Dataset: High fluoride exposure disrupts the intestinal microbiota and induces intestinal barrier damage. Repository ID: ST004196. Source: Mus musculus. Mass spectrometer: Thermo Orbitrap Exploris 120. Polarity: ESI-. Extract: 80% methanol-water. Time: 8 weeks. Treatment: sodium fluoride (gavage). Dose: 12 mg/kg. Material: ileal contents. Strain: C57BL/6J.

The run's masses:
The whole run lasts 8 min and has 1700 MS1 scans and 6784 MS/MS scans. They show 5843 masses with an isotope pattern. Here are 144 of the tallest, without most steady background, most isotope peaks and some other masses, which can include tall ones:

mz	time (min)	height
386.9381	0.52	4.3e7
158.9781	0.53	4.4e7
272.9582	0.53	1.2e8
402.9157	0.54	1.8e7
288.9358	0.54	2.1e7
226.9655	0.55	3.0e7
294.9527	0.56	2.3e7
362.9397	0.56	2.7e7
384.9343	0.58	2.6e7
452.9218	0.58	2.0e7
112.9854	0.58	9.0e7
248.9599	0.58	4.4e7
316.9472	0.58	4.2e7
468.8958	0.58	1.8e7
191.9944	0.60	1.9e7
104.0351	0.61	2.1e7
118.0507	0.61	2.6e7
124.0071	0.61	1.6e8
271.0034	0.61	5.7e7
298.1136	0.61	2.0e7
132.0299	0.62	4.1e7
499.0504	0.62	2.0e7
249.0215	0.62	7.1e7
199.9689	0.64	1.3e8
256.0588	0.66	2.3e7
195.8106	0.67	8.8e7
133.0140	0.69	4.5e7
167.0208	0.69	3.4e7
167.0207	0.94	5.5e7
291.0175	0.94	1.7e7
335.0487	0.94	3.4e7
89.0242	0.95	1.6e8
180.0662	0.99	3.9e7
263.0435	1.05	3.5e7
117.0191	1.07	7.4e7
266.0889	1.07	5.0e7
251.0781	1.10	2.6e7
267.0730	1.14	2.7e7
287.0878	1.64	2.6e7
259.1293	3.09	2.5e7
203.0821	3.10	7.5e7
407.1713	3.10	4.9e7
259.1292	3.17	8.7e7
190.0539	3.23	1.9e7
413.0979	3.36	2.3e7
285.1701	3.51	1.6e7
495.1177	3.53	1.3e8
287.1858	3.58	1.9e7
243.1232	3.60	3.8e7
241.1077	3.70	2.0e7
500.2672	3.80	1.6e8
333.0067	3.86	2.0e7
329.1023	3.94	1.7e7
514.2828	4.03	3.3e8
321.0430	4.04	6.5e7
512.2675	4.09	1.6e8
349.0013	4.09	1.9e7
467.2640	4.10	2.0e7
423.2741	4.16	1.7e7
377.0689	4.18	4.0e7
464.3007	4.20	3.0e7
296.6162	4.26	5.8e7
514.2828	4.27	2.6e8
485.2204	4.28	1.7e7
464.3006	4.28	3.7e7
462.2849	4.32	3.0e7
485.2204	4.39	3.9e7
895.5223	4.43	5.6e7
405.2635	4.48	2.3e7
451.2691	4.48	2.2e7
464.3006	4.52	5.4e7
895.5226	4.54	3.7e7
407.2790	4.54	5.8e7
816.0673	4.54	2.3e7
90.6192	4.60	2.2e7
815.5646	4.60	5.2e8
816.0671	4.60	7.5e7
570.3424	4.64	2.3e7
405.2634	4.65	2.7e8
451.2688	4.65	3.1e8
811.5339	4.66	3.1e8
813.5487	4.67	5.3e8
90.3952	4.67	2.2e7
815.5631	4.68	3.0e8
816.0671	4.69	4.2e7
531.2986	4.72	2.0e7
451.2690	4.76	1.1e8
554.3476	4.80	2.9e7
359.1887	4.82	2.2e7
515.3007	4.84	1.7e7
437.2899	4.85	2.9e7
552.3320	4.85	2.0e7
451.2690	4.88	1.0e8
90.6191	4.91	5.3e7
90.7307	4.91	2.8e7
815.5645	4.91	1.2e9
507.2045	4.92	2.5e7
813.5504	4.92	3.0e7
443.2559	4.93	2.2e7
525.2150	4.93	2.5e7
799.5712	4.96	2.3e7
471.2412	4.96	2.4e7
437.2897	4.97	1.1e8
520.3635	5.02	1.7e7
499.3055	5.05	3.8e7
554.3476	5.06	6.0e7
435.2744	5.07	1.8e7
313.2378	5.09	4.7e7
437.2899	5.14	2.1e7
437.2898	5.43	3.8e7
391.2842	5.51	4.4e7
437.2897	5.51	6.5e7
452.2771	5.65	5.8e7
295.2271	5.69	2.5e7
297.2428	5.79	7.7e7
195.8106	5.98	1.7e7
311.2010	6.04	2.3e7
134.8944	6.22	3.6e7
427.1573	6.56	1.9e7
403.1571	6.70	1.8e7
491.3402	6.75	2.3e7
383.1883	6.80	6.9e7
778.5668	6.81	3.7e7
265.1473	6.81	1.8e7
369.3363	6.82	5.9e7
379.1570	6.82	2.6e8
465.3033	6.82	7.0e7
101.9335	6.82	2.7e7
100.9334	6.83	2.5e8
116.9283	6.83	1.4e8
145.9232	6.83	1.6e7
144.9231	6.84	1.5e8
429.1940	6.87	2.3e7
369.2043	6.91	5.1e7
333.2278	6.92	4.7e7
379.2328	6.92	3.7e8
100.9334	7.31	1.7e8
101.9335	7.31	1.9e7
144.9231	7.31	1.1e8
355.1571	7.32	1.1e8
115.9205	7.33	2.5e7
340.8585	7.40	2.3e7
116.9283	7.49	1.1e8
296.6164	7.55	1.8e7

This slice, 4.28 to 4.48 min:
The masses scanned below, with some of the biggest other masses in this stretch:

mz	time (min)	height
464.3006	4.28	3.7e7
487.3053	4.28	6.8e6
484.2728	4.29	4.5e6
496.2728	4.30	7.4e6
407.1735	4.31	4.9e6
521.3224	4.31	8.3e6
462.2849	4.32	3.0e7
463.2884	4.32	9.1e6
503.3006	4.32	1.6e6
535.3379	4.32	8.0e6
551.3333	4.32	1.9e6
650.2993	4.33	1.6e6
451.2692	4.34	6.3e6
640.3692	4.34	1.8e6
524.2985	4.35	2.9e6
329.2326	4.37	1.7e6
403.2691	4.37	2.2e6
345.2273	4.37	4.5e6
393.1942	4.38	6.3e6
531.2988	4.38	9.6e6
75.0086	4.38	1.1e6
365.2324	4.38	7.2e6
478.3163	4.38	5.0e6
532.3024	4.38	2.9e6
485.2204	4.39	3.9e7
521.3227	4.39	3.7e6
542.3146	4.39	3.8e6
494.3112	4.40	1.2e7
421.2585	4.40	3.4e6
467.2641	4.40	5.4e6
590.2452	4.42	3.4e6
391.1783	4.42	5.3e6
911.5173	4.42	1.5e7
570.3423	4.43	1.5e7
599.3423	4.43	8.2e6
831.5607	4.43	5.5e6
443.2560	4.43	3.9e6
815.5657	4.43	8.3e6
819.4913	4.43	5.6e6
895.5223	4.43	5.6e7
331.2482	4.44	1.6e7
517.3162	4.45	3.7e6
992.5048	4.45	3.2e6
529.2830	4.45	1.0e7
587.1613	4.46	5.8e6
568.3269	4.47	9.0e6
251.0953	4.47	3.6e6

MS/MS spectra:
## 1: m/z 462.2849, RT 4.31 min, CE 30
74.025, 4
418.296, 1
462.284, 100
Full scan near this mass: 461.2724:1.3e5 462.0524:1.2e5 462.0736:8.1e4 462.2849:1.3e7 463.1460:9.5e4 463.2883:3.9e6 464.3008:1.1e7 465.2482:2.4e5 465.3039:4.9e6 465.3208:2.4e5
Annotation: C26H40NO6-; most likely C26H41NO6 as [M-H]-. No structure assigned. (p = 0.98). Class: Steroids and steroid derivatives.
Fragment ions:
m/z 462.284 C26H40NO6- (precursor)
m/z 418.296 C25H40NO4- (CO2 lost)
m/z 74.025 C2H4NO2-

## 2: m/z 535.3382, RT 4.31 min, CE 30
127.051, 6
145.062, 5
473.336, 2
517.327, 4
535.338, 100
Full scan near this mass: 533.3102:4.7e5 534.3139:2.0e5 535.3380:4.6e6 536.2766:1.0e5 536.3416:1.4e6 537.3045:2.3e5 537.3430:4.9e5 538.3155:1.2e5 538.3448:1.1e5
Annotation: [M-H]- of C29H48N2O7: Gln-CA, CC(CCC(=O)NC(CCC(N)=O)C(=O)O)C1CCC2C3C(O)CC4CC(O)CCC4(C)C3CC(O)C12C, or an isomer much like it. (p = 1.00). Class: Steroids and steroid derivatives.
Fragment ions:
m/z 535.338 C29H47N2O7- (precursor)
m/z 517.327 C29H45N2O6- (H2O lost)
m/z 473.336 C28H45N2O4- (CH2O3 lost)
m/z 145.062 C5H9N2O3-
m/z 127.051 C5H7N2O2-

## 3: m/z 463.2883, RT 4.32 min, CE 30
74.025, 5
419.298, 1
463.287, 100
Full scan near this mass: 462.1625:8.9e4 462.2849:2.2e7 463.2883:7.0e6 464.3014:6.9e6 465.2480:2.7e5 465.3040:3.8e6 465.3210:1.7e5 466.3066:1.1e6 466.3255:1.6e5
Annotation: C26H40NO6-; most likely C26H41NO6 as [M-H]-. No structure assigned. (p = 0.82) Class: Steroids and steroid derivatives. The selected precursor is its M+1 isotope peak.

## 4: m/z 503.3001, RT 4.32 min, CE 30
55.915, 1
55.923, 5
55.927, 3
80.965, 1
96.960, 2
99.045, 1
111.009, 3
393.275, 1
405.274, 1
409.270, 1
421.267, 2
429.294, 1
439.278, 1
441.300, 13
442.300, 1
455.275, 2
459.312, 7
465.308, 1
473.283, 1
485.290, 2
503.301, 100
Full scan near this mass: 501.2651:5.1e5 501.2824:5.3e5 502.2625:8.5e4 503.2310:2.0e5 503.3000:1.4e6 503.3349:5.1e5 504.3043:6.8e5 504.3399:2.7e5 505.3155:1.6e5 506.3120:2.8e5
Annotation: C29H43O7-; most likely C29H44O7 as [M-H]-. No structure assigned.

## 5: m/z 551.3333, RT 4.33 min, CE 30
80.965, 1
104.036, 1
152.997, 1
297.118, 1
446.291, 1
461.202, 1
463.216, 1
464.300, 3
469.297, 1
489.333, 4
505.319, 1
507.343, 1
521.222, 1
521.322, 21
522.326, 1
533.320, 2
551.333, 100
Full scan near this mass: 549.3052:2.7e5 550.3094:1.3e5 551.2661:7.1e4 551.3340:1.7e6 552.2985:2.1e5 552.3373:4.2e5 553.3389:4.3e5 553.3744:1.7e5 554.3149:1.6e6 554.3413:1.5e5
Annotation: C29H47N2O8-; most likely C29H48N2O8 as [M-H]-. No structure assigned. (p = 0.95). Class: Steroids and steroid derivatives.
Fragment ions:
m/z 551.333 C29H47N2O8- (precursor)
m/z 521.322 C28H45N2O7- (CH2O lost)
m/z 507.343 C28H47N2O6- (CO2 lost)
m/z 489.333 C28H45N2O5- (CH2O3 lost)
m/z 464.300 C26H42NO6- (C3H5NO2 lost)

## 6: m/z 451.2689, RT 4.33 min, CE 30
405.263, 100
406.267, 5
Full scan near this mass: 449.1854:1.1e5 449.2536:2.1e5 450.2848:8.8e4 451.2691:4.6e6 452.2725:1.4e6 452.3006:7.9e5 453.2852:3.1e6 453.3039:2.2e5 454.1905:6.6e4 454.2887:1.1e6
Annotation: Ion formula C25H39O7-; adduct and structure open. (p = 1.00). Class: Steroids and steroid derivatives.
Fragment ions:
m/z 405.263 C24H37O5- (CH2O2 lost)

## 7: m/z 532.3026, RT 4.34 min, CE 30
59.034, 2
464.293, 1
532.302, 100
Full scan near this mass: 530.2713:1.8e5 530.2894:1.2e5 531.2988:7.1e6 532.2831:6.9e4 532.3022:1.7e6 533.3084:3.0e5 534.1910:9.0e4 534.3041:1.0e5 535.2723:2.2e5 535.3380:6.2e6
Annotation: Ion formula probably C27H47ClNO7-. Another ion of the same compound would help confirm this.

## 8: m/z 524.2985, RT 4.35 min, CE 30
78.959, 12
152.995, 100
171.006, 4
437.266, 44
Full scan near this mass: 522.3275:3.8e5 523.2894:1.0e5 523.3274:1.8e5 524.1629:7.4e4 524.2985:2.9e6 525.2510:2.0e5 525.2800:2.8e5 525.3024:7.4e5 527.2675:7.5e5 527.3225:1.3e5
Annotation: LPS 18:0, C24H48NO9P, [M-H]- (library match). (lysophosphatidylserine).
Fragment ions:
m/z 437.266 C21H42O7P- (C3H5NO2 lost)
m/z 171.006 C3H8O6P-
m/z 152.995 C3H6O5P-
m/z 78.959 O3P-

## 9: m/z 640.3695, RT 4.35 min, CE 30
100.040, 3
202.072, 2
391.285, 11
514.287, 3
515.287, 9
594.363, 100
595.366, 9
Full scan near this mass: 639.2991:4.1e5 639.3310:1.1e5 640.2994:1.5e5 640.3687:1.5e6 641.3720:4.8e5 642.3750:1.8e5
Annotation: Ion formula C33H54NO11-; adduct and structure open. (p = 1.00). Class: Steroids and steroid derivatives.
Fragment ions:
m/z 594.363 C32H52NO9- (CH2O2 lost)
m/z 391.285 C24H39O4-

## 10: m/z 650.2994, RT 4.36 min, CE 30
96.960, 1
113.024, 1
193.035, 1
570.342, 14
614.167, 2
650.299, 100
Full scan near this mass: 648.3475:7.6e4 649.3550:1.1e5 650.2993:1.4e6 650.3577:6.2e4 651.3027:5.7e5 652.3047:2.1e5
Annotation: Ion formula probably C33H48NO10S-. (p = 0.54).
Fragment ions:
m/z 650.299 C33H48NO10S- (precursor)
m/z 570.342 C33H48NO7- (SO3 lost)
m/z 96.960 HO4S-

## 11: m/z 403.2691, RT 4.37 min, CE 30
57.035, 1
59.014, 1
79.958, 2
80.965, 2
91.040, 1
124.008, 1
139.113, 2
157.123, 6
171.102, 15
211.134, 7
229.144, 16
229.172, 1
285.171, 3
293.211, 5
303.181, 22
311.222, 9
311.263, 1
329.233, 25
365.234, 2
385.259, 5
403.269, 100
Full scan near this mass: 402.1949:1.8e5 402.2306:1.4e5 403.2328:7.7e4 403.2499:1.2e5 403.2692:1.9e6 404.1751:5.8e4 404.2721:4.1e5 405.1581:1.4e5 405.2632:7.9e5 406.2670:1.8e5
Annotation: Ion formula C21H39O7-; adduct and structure open. (p = 1.00). Class: Fatty Acyls.
Fragment ions:
m/z 403.269 C21H39O7- (precursor)
m/z 385.259 C21H37O6- (H2O lost)
m/z 329.233 C18H33O5- (C3H6O2 lost)
m/z 311.222 C18H31O4- (C3H8O3 lost)
m/z 303.181 C15H27O6- (C6H12O lost)
m/z 293.211 C18H29O3-
m/z 285.171 C15H25O5- (C6H14O2 lost)
m/z 229.144 C12H21O4- (C9H18O3 lost)
m/z 211.134 C12H19O3- (C9H20O4 lost)
m/z 171.102 C9H15O3-
m/z 157.123 C9H17O2-
m/z 139.113 C9H15O-

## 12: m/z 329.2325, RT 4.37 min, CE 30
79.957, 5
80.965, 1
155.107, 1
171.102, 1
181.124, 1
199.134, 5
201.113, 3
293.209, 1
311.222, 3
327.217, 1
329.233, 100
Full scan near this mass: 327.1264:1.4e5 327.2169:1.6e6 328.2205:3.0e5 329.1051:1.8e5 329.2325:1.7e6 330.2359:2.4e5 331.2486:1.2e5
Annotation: Elutes with scan 11, whose fragments include this mass, so it may be a piece formed before the scan. From this scan alone: C18H33O5-; most likely C18H34O5 as [M-H]-. No structure assigned. (p = 0.98).
Chance of each structure for C18H34O5 [M-H]-:
9-hydroxy-9-(4-hydroxy-5-pentyloxolan-2-yl)nonanoic acid, CCCCCC1OC(C(O)CCCCCCCC(=O)O)CC1O (0.24)
8-[3-hydroxy-5-(1-hydroxyhexyl)oxolan-2-yl]octanoic acid, CCCCCC(O)C1CC(O)C(CCCCCCCC(=O)O)O1 (0.05)
not listed (0.71)
Fragment ions:
m/z 329.233 C18H33O5- (precursor)
m/z 311.222 C18H31O4- (H2O lost)
m/z 201.113 C10H17O4- (C8H16O lost)
m/z 199.134 C11H19O3- (C7H14O2 lost)
m/z 181.124 C11H17O2- (C7H16O3 lost)
m/z 171.102 C9H15O3- (C9H18O2 lost)
m/z 155.107 C9H15O2- (C9H18O3 lost)

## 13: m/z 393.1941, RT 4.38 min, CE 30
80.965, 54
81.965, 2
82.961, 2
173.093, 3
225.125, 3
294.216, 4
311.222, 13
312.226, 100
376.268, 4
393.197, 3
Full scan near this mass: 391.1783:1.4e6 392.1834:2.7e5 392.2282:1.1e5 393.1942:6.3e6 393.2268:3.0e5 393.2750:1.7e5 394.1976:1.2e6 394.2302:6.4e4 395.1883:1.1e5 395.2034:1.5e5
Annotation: Ion formula C18H33O7S-; adduct and structure open. This scan alone may not settle the call. Much of the strong signal is not assigned to this ion.

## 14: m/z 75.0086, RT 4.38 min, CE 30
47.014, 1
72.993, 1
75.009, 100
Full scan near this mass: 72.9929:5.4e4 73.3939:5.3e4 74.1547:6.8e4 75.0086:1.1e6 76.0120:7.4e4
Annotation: Ion formula C2H3O3-; adduct and structure open. Possibly formed in the source.

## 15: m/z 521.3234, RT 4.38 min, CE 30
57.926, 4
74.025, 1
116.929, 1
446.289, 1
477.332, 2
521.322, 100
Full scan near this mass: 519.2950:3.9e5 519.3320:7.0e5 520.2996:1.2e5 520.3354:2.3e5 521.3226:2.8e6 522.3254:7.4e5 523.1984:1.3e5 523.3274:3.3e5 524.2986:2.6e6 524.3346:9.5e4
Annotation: Ion formula C28H45N2O7-; adduct and structure open. This scan alone may not settle the call.

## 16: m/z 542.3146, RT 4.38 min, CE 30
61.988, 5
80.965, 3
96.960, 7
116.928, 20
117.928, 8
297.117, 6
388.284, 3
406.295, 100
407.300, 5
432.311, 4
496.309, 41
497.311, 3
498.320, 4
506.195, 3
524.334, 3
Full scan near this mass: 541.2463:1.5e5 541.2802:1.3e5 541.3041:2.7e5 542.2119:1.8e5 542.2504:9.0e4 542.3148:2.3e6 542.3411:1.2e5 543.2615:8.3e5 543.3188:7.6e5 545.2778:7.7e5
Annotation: Ion formula C28H48NO7S-; adduct and structure open. (p = 0.95). Class: Steroids and steroid derivatives.
Fragment ions:
m/z 496.309 C27H46NO5S- (CH2O2 lost)
m/z 406.295 C24H40NO4- (C4H8O3S lost)
m/z 96.960 HO4S-

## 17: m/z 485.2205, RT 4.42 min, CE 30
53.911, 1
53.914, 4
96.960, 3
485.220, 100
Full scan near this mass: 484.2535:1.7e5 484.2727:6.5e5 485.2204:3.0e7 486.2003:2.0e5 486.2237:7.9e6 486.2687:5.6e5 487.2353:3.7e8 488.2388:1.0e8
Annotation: Ion formula probably C24H37O8S-.

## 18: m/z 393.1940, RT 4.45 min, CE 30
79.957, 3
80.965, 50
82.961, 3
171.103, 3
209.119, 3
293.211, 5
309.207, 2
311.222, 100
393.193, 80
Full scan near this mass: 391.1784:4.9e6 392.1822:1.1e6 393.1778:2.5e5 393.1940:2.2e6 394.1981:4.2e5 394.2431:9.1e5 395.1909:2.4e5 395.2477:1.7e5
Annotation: Ion formula C18H33O7S-; adduct and structure open. (p = 0.96).
Fragment ions:
m/z 393.193 C18H33O7S- (precursor)
m/z 311.222 C18H31O4- (H2O3S lost)
m/z 293.211 C18H29O3-
m/z 80.965 HO3S-

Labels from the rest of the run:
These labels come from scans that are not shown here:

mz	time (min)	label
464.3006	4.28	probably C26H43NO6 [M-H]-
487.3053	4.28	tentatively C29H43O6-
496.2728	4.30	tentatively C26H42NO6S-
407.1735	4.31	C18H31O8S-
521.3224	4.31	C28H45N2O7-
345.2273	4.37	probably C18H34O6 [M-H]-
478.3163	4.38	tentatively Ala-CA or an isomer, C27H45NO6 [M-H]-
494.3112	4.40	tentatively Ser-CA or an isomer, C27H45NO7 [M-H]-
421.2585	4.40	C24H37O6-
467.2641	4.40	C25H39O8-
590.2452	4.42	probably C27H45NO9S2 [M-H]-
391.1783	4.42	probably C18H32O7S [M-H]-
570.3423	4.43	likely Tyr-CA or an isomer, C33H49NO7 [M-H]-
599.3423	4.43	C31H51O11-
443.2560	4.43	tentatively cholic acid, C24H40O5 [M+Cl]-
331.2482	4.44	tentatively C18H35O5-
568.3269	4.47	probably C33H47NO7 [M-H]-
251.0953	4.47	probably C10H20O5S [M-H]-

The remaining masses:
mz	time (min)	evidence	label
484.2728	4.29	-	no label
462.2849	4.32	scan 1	probably C26H41NO6 [M-H]-
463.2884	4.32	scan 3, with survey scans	probably an isotope peak of 462.2849
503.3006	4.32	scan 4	probably C29H44O7 [M-H]-
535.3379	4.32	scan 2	Gln-CA or an isomer, C29H48N2O7 [M-H]-
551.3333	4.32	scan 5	probably C29H48N2O8 [M-H]-
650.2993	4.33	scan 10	tentatively C33H48NO10S-
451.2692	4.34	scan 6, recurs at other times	C25H39O7- (perhaps background, or a peak's tail)
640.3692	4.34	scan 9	C33H54NO11-
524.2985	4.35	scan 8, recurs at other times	putatively LPS 18:0, C24H48NO9P [M-H]- (perhaps background, or a peak's tail)
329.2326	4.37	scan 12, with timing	C18H33O5-, probably an in-source fragment of the molecule that gives 403.2691 (C21H39O7-)
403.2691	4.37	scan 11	C21H39O7-
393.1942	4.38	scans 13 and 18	probably C18H33O7S- (the spectrum may be mixed)
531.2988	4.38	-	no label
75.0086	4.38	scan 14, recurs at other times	probably C2H3O3- (perhaps background, or a peak's tail)
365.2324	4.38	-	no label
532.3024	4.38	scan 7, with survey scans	probably an isotope peak of 531.2988, and not the ion that its scan alone suggests
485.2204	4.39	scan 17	tentatively C24H37O8S-
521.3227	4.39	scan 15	probably C28H45N2O7-
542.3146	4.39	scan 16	C28H48NO7S-
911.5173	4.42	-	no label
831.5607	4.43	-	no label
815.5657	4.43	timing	probably [2M-H]- of the molecule that gives 443.2560 (tentatively cholic acid)
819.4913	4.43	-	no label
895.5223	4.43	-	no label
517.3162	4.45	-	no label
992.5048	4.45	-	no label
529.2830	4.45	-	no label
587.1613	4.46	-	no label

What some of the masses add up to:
- At 4.43 min, 2 masses probably come from one molecule, tentatively cholic acid (C24H40O5): 443.2560 [M+Cl]- and 815.5657 [2M-H]-.